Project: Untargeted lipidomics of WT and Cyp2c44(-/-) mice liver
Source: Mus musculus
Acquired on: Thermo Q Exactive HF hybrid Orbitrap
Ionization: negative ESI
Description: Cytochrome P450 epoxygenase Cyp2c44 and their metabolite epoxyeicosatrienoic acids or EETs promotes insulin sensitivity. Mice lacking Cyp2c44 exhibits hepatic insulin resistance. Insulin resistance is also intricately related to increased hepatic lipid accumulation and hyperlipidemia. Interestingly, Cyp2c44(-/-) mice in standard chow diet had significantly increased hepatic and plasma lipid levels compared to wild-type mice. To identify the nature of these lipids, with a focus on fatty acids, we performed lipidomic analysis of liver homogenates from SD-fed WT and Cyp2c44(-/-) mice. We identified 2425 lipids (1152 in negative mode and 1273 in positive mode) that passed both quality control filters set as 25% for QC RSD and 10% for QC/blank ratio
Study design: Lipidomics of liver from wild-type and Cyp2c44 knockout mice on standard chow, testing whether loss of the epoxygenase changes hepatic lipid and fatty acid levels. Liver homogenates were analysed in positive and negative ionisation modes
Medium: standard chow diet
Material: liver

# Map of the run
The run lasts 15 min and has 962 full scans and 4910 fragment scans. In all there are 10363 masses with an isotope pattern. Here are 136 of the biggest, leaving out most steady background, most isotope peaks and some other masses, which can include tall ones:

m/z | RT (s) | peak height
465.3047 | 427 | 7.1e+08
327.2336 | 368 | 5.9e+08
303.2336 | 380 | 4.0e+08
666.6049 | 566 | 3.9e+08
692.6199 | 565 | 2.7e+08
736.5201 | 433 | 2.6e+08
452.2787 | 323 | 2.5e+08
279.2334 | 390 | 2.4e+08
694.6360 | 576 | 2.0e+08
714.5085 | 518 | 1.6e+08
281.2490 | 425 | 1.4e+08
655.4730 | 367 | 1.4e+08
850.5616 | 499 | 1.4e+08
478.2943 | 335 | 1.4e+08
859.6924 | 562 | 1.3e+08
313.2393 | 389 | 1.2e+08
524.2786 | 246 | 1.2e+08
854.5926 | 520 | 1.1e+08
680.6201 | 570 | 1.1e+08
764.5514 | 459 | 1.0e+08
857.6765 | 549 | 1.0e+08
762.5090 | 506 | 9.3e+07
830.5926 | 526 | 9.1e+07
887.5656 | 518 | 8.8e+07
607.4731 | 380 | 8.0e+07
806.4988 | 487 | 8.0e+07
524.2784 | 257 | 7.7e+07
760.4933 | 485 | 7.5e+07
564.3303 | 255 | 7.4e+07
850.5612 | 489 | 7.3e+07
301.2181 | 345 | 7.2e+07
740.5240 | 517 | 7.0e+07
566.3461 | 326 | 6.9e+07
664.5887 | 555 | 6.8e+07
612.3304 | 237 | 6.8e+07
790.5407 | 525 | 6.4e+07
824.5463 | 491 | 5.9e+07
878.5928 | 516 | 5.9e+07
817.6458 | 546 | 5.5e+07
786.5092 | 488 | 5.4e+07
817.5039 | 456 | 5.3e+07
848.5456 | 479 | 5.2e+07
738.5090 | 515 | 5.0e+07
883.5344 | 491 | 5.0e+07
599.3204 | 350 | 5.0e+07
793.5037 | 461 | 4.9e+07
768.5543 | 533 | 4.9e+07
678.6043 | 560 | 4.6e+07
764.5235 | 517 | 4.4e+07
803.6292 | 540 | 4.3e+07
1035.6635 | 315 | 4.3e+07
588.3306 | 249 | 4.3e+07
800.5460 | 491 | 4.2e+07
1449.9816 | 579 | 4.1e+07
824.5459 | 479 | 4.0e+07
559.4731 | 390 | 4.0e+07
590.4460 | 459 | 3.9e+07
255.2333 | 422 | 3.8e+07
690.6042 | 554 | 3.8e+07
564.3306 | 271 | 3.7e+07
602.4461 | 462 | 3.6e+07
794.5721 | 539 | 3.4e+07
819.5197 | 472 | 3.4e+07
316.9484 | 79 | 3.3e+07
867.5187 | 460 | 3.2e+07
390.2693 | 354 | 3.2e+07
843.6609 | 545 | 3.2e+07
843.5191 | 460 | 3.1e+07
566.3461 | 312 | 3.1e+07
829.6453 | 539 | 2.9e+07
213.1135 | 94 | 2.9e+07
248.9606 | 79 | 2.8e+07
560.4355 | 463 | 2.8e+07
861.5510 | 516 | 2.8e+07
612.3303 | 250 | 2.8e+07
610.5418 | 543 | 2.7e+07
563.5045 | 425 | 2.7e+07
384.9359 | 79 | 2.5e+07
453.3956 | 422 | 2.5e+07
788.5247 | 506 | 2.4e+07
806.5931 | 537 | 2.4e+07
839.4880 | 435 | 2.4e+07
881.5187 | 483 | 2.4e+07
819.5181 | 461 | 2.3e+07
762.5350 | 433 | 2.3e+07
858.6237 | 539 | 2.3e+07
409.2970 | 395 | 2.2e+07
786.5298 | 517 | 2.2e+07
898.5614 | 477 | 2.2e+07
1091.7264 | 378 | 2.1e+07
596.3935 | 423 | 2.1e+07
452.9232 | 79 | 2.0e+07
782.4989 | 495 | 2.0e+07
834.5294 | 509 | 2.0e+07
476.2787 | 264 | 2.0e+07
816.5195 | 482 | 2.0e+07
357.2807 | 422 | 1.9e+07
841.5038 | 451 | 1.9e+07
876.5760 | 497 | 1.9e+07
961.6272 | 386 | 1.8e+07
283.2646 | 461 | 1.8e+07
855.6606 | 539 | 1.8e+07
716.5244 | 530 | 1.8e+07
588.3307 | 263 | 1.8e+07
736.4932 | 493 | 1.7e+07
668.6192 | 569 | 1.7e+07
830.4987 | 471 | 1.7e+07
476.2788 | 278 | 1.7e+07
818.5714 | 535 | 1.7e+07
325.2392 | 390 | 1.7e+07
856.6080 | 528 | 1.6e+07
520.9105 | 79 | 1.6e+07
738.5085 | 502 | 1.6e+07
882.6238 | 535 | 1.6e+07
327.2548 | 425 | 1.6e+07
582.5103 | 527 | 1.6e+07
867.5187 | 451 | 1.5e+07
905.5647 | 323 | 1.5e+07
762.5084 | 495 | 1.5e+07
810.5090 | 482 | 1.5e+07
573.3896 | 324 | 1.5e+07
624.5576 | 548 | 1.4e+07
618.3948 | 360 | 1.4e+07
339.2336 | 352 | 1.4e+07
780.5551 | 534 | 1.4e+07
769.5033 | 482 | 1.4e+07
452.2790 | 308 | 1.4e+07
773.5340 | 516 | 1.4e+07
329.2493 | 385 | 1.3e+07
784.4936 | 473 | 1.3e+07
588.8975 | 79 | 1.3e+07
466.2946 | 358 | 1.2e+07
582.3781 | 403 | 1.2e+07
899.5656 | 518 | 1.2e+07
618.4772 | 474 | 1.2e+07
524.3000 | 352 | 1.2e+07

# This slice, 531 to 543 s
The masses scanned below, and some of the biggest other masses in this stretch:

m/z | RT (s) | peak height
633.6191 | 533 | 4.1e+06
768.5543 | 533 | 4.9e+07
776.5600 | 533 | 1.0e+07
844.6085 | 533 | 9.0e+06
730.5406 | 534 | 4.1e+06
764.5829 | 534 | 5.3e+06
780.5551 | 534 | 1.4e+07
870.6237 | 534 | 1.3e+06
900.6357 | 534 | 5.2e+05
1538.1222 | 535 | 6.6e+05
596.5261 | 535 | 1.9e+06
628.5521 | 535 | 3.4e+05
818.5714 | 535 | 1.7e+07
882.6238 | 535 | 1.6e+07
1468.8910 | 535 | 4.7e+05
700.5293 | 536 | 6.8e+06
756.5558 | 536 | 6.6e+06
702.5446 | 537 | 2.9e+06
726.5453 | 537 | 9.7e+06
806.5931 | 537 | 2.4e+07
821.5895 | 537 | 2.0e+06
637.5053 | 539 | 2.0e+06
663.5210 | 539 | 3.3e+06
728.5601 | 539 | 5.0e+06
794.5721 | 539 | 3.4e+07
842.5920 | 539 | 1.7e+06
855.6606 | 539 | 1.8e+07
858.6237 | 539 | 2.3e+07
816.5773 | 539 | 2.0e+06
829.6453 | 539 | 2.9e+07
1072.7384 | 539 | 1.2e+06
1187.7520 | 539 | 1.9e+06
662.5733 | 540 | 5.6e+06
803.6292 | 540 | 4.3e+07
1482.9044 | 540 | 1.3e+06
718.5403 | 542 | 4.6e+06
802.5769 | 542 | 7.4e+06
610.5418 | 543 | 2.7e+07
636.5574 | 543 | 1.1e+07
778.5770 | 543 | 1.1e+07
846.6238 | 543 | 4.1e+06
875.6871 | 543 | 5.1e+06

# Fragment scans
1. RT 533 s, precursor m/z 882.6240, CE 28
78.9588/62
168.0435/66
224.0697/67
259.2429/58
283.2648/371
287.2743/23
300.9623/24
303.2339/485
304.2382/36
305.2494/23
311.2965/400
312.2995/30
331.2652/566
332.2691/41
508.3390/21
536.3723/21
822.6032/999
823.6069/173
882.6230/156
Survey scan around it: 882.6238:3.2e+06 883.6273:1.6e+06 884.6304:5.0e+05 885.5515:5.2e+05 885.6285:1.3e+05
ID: PC 40:4, C48H88NO8P, [M+HCOO]-; phosphatidylcholine by its class-specific fragments.
Assigned peaks:
  78.9588 O3P-
  168.0435 C4H11NO4P-
  224.0697 C7H15NO5P-
  259.2429 C19H31-
  283.2648 C18H35O2-
  303.2339 C20H31O2-
  311.2965 C20H39O2-
  331.2652 C22H35O2-
  822.6032 C47H85NO8P- (loss of C2H4O2)
  882.6230 C49H89NO10P- (precursor)

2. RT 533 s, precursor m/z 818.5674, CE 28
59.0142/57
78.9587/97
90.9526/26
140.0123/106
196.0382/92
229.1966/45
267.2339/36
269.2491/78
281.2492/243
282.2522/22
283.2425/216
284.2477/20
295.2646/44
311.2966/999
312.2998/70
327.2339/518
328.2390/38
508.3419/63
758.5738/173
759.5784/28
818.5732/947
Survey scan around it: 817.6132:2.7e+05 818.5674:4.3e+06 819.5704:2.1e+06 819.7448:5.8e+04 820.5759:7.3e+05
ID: phosphatidylethanolamine; PE 20:0_22:6; C47H82NO8P; [M-H]-.
Assigned peaks:
  59.0142 C2H3O2-
  78.9587 O3P-
  140.0123 C2H7NO4P-
  196.0382 C5H11NO5P-
  229.1966 C17H25-
  269.2491 C17H33O2-
  281.2492 C18H33O2-
  283.2425 C21H31-
  295.2646 C19H35O2-
  311.2966 C20H39O2-
  327.2339 C22H31O2-
  818.5732 C47H81NO8P- (precursor)

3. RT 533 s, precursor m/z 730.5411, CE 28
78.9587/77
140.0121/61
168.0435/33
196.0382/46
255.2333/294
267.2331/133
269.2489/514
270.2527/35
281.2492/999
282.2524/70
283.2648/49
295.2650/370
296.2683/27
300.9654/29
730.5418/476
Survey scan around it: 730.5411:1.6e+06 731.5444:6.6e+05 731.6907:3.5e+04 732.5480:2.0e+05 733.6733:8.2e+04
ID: Level 3: PE 35:1 | C40H78NO8P | [M-H]-.
Assigned peaks:
  78.9587 O3P-
  140.0121 C2H7NO4P-
  196.0382 C5H11NO5P-
  255.2333 C16H31O2-
  267.2331 C17H31O2-
  269.2489 C17H33O2-
  281.2492 C18H33O2-
  283.2648 C18H35O2-
  295.2650 C19H35O2-
  730.5418 C40H77NO8P- (precursor)

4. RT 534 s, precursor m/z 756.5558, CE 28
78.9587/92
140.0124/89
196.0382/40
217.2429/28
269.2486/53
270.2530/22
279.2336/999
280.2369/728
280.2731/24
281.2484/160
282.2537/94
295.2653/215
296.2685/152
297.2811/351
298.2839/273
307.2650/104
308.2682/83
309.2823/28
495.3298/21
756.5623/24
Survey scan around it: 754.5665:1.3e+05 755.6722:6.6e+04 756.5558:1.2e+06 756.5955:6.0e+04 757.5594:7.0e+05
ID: Level 3: PE 37:2 | C42H80NO8P | [M-H]-.
Assigned peaks:
  78.9587 O3P-
  140.0124 C2H7NO4P-
  196.0382 C5H11NO5P-
  269.2486 C17H33O2-
  279.2336 C18H31O2-
  281.2484 C18H33O2-
  295.2653 C19H35O2-
  297.2811 C19H37O2-
  307.2650 C20H35O2-
  756.5623 C42H79NO8P- (precursor)

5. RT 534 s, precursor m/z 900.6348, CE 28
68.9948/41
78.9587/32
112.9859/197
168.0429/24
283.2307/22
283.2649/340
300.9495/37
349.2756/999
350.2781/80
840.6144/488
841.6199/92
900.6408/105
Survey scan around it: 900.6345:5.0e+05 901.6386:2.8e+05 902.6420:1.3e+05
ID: Ion formula probably C49H91NO11P-.
Assigned peaks:
  283.2649 C18H35O2-
  349.2756 C22H37O3-
  840.6144 C47H87NO9P- (loss of C2H4O2)
  900.6408 C49H91NO11P- (precursor)
Possible structures for C48H90NO9P [M+HCOO]- (probability):
  CCCCCCCCCCCCCCCCCC(=O)OCC(COP(=O)([O-])OCC[N+](C)(C)C)OC(=O)CCCCCCCCCCc1oc(CCCCC)c(C)c1C (in silico) (0.13)
  not listed (0.87)

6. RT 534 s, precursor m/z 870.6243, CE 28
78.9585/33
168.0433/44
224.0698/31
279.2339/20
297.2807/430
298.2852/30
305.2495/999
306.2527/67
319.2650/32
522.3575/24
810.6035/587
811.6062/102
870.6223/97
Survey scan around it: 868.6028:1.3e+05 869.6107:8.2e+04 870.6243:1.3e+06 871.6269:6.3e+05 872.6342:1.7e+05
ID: phosphatidylcholine; PC 19:0_20:3; C47H88NO8P; [M+HCOO]-.
Assigned peaks:
  168.0433 C4H11NO4P-
  297.2807 C19H37O2-
  305.2495 C20H33O2-
  810.6035 C46H85NO8P- (loss of C2H4O2)
  870.6223 C48H89NO10P- (precursor)

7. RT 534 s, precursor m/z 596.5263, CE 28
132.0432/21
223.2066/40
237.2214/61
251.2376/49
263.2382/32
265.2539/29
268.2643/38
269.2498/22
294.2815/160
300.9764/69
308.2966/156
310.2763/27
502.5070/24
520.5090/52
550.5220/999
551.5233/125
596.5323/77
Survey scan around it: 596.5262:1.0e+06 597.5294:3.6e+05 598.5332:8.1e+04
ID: Level 3: C35H69NO3 | [M+HCOO]- | Cer 35:1;O2 or isomer.
Assigned peaks:
  251.2376 C17H31O-
  263.2382 C18H31O-
  268.2643 C17H34NO-
  269.2498 C17H33O2-
  294.2815 C19H36NO-
  310.2763 C19H36NO2-
  550.5220 C35H68NO3- (loss of CH2O2)
  596.5323 C36H70NO5- (precursor)

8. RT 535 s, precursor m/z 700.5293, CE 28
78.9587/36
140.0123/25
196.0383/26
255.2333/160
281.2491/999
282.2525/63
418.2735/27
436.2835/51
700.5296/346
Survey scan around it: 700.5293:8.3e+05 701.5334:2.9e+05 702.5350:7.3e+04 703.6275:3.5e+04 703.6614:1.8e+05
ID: Likely formula C39H76NO7P ([M-H]-, ion C39H75NO7P-).
Assigned peaks:
  255.2333 C16H31O2-
  281.2491 C18H33O2-
  436.2835 C21H43NO6P-
  700.5296 C39H75NO7P- (precursor)

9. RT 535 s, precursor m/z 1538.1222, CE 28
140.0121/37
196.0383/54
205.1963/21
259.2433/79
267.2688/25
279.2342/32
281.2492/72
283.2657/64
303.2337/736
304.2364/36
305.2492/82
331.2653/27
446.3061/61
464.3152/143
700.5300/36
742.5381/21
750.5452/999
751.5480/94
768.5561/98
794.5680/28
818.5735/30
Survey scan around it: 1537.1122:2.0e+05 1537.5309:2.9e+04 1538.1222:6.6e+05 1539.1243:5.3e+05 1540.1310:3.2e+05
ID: Ion formula C86H159N2O16P2-; adduct and structure open. Another ion of the same compound would help confirm this. Some main peaks are unassigned, so the spectrum may be mixed.

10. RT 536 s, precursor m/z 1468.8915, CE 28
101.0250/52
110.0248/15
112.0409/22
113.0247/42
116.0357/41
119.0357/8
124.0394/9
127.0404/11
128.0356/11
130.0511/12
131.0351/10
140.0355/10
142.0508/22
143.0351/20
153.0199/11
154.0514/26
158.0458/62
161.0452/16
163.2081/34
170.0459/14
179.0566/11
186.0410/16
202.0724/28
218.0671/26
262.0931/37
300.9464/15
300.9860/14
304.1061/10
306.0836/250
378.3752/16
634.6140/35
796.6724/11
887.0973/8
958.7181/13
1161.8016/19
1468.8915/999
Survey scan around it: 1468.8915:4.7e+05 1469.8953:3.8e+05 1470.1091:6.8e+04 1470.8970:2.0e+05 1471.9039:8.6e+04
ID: Small ions: 154.0514 C7H8NO3-, 142.0508 C6H8NO3-, 116.0357 C4H6NO3-, 113.0247 C5H5O3-, 112.0409 C5H6NO2-, 110.0248 C5H4NO2-, 101.0250 C4H5O3-. Commonly read as 113.0247 (hexuronic acid or hexose fragment), though other structures fit. No confident formula. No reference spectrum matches.

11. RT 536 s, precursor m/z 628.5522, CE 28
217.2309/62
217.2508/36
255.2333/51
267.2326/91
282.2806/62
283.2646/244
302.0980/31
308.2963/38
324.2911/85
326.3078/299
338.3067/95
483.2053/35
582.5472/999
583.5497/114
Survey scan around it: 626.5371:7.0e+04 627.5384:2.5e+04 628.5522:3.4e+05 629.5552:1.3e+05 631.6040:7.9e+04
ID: Ion formula C37H74NO6-; adduct and structure open.
Assigned peaks:
  255.2333 C16H31O2-
  267.2326 C17H31O2-
  282.2806 C18H36NO-
  283.2646 C18H35O2-
  324.2911 C20H38NO2-
  326.3078 C20H40NO2-
  338.3067 C21H40NO2-
  582.5472 C36H72NO4- (loss of CH2O2)

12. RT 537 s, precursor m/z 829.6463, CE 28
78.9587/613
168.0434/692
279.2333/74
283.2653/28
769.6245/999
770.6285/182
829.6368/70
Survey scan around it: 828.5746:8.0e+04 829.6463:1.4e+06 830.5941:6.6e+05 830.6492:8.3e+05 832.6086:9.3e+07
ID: Fragments are those of a sphingomyelin. Mass fits SM 40:2;O2, C45H89N2O6P, as [M+HCOO]-.
Assigned peaks:
  78.9587 O3P-
  168.0434 C4H11NO4P-
  279.2333 C18H31O2-
  769.6245 C44H86N2O6P- (loss of C2H4O2)
  829.6368 C46H90N2O8P- (precursor)

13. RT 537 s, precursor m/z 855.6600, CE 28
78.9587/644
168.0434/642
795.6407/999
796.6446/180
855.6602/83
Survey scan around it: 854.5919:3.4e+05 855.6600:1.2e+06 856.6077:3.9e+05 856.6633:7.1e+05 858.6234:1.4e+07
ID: Fragments are those of a sphingomyelin. Mass fits SM 42:3;O2, C47H91N2O6P, as [M+HCOO]-.
Assigned peaks:
  78.9587 O3P-
  168.0434 C4H11NO4P-
  795.6407 C46H88N2O6P- (loss of C2H4O2)
  855.6602 C48H92N2O8P- (precursor)

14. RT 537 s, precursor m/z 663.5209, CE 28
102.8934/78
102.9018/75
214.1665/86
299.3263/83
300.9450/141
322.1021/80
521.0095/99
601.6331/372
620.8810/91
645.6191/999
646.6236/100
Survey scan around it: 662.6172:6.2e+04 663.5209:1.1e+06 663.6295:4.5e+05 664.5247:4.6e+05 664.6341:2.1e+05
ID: Reads as inorganic or metal-containing ion.

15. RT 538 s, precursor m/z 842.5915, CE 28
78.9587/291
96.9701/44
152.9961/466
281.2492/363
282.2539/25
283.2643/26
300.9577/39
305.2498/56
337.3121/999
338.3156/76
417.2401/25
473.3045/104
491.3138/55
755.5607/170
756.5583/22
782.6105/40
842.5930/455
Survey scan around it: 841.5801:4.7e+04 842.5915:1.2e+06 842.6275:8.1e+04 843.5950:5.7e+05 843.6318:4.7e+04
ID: PS 18:1_22:1, C46H86NO10P, [M-H]-; phosphatidylserine by its class-specific fragments. Double-bond positions are not determined.
Assigned peaks:
  78.9587 O3P-
  96.9701 H2O4P-
  152.9961 C3H6O5P-
  281.2492 C18H33O2-
  305.2498 C20H33O2-
  337.3121 C22H41O2-
  473.3045 C25H46O6P-
  491.3138 C25H48O7P-
  755.5607 C43H80O8P- (loss of C3H5NO2)
  842.5930 C46H85NO10P- (precursor)

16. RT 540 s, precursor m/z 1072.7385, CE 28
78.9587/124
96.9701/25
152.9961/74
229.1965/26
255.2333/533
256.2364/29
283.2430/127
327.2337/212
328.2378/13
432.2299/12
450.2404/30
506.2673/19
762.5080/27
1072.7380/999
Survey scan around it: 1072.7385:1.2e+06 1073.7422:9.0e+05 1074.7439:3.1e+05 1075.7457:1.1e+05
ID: Likely formula C65H104NO9P ([M-H]-, ion C65H103NO9P-).
Assigned peaks:
  78.9587 O3P-
  96.9701 H2O4P-
  152.9961 C3H6O5P-
  229.1965 C17H25-
  255.2333 C16H31O2-
  283.2430 C21H31-
  327.2337 C22H31O2-
  450.2404 C24H37NO5P-
  762.5080 C43H73NO8P-
  1072.7380 C65H103NO9P- (precursor)

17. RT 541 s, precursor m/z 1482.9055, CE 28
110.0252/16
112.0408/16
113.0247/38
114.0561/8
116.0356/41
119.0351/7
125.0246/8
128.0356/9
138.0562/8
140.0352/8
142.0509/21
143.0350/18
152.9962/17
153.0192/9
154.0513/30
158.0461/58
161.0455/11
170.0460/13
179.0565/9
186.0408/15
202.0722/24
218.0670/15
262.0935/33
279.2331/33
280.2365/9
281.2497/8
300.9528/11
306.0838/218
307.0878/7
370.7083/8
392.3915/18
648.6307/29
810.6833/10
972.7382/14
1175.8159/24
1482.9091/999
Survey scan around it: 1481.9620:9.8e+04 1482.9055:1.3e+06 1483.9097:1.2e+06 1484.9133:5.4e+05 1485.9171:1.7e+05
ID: Tentatively CCCCCCCCCCCCCC=CC(O)C(COC1OC(CO)C(OC2OC(CO)C(OC3OC(CO)C(O)C(O)C3NC(C)=O)C(OC3(C(=O)O)CC(O)C(NC(=O)CO)C(C(O)C(O)CO)O3)C2O)C(O)C1O)NC(=O)CCCCCCCCCCCCCCCCCCCCCCC or a related isomer (C73H133N3O27, [M-H]-).
Assigned peaks:
  110.0252 C5H4NO2-
  112.0408 C5H6NO2-
  113.0247 C5H5O3-
  116.0356 C4H6NO3-
  128.0356 C5H6NO3-
  142.0509 C6H8NO3-
  143.0350 C6H7O4-
  154.0513 C7H8NO3-
  158.0461 C6H8NO4-
  161.0455 C6H9O5-
  170.0460 C7H8NO4-
  179.0565 C6H11O6-
  186.0408 C7H8NO5-
  202.0722 C8H12NO5-
  218.0670 C8H12NO6-
  262.0935 C10H16NO7-
  279.2331 C18H31O2-
  306.0838 C11H16NO9-
  392.3915 C26H50NO-
  972.7382 C54H102NO13-
  1482.9091 C73H132N3O27- (precursor)
Possible structures for C73H133N3O27 [M-H]- (probability):
  CCCCCCCCCCCCCC=CC(O)C(COC1OC(CO)C(OC2OC(CO)C(OC3OC(CO)C(O)C(O)C3NC(C)=O)C(OC3(C(=O)O)CC(O)C(NC(=O)CO)C(C(O)C(O)CO)O3)C2O)C(O)C1O)NC(=O)CCCCCCCCCCCCCCCCCCCCCCC (0.18)
  not listed (0.82)

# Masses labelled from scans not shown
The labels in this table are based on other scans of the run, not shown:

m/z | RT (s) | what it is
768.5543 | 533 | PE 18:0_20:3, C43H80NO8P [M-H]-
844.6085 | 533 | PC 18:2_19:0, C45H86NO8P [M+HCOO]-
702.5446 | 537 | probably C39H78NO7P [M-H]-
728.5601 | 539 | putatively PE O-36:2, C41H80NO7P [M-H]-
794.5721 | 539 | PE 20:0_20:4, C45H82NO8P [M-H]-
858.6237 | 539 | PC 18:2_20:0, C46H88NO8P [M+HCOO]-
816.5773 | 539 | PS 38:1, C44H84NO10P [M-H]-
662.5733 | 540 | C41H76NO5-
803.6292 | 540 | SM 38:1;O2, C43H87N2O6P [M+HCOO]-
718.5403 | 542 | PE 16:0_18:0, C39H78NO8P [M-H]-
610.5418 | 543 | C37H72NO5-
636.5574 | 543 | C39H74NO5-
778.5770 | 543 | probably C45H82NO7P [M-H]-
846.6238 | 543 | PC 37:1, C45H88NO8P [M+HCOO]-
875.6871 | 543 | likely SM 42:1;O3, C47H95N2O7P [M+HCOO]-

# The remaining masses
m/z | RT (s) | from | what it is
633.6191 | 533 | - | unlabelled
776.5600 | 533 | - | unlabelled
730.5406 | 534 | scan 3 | PE 35:1, C40H78NO8P [M-H]-
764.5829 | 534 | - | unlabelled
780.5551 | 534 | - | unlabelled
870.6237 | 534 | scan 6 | PC 19:0_20:3, C47H88NO8P [M+HCOO]-
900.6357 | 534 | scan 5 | tentatively C49H91NO11P-
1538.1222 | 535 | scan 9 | probably C86H159N2O16P2- (the spectrum may be mixed)
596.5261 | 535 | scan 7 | tentatively Cer 35:1;O2 or an isomer, C35H69NO3 [M+HCOO]-
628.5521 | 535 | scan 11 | C37H74NO6-
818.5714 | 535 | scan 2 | PE 20:0_22:6, C47H82NO8P [M-H]-
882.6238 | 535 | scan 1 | PC 40:4, C48H88NO8P [M+HCOO]-
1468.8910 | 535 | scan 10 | unlabelled
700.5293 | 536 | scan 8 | probably C39H76NO7P [M-H]-
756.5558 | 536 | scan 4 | PE 37:2, C42H80NO8P [M-H]-
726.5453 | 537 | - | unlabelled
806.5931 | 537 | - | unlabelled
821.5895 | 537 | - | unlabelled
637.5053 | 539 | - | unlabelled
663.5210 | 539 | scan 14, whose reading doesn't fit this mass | unlabelled
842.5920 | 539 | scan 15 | PS 18:1_22:1, C46H86NO10P [M-H]-
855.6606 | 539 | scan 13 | SM 42:3;O2, C47H91N2O6P [M+HCOO]-
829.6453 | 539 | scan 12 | SM 40:2;O2, C45H89N2O6P [M+HCOO]-
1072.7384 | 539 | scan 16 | probably C65H104NO9P [M-H]-
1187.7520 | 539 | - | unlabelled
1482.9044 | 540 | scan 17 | tentatively CCCCCCCCCCCCCC=CC(O)C(COC1OC(CO)C(OC2OC(CO)C(OC3OC(CO)C(O)C(O)C3NC(C)=O)C(OC3(C(=O)O)CC(O)C(NC(=O)CO)C(C(O)C(O)CO)O3)C2O)C(O)C1O)NC(=O)CCCCCCCCCCCCCCCCCCCCCCC or an isomer, C73H133N3O27 [M-H]-
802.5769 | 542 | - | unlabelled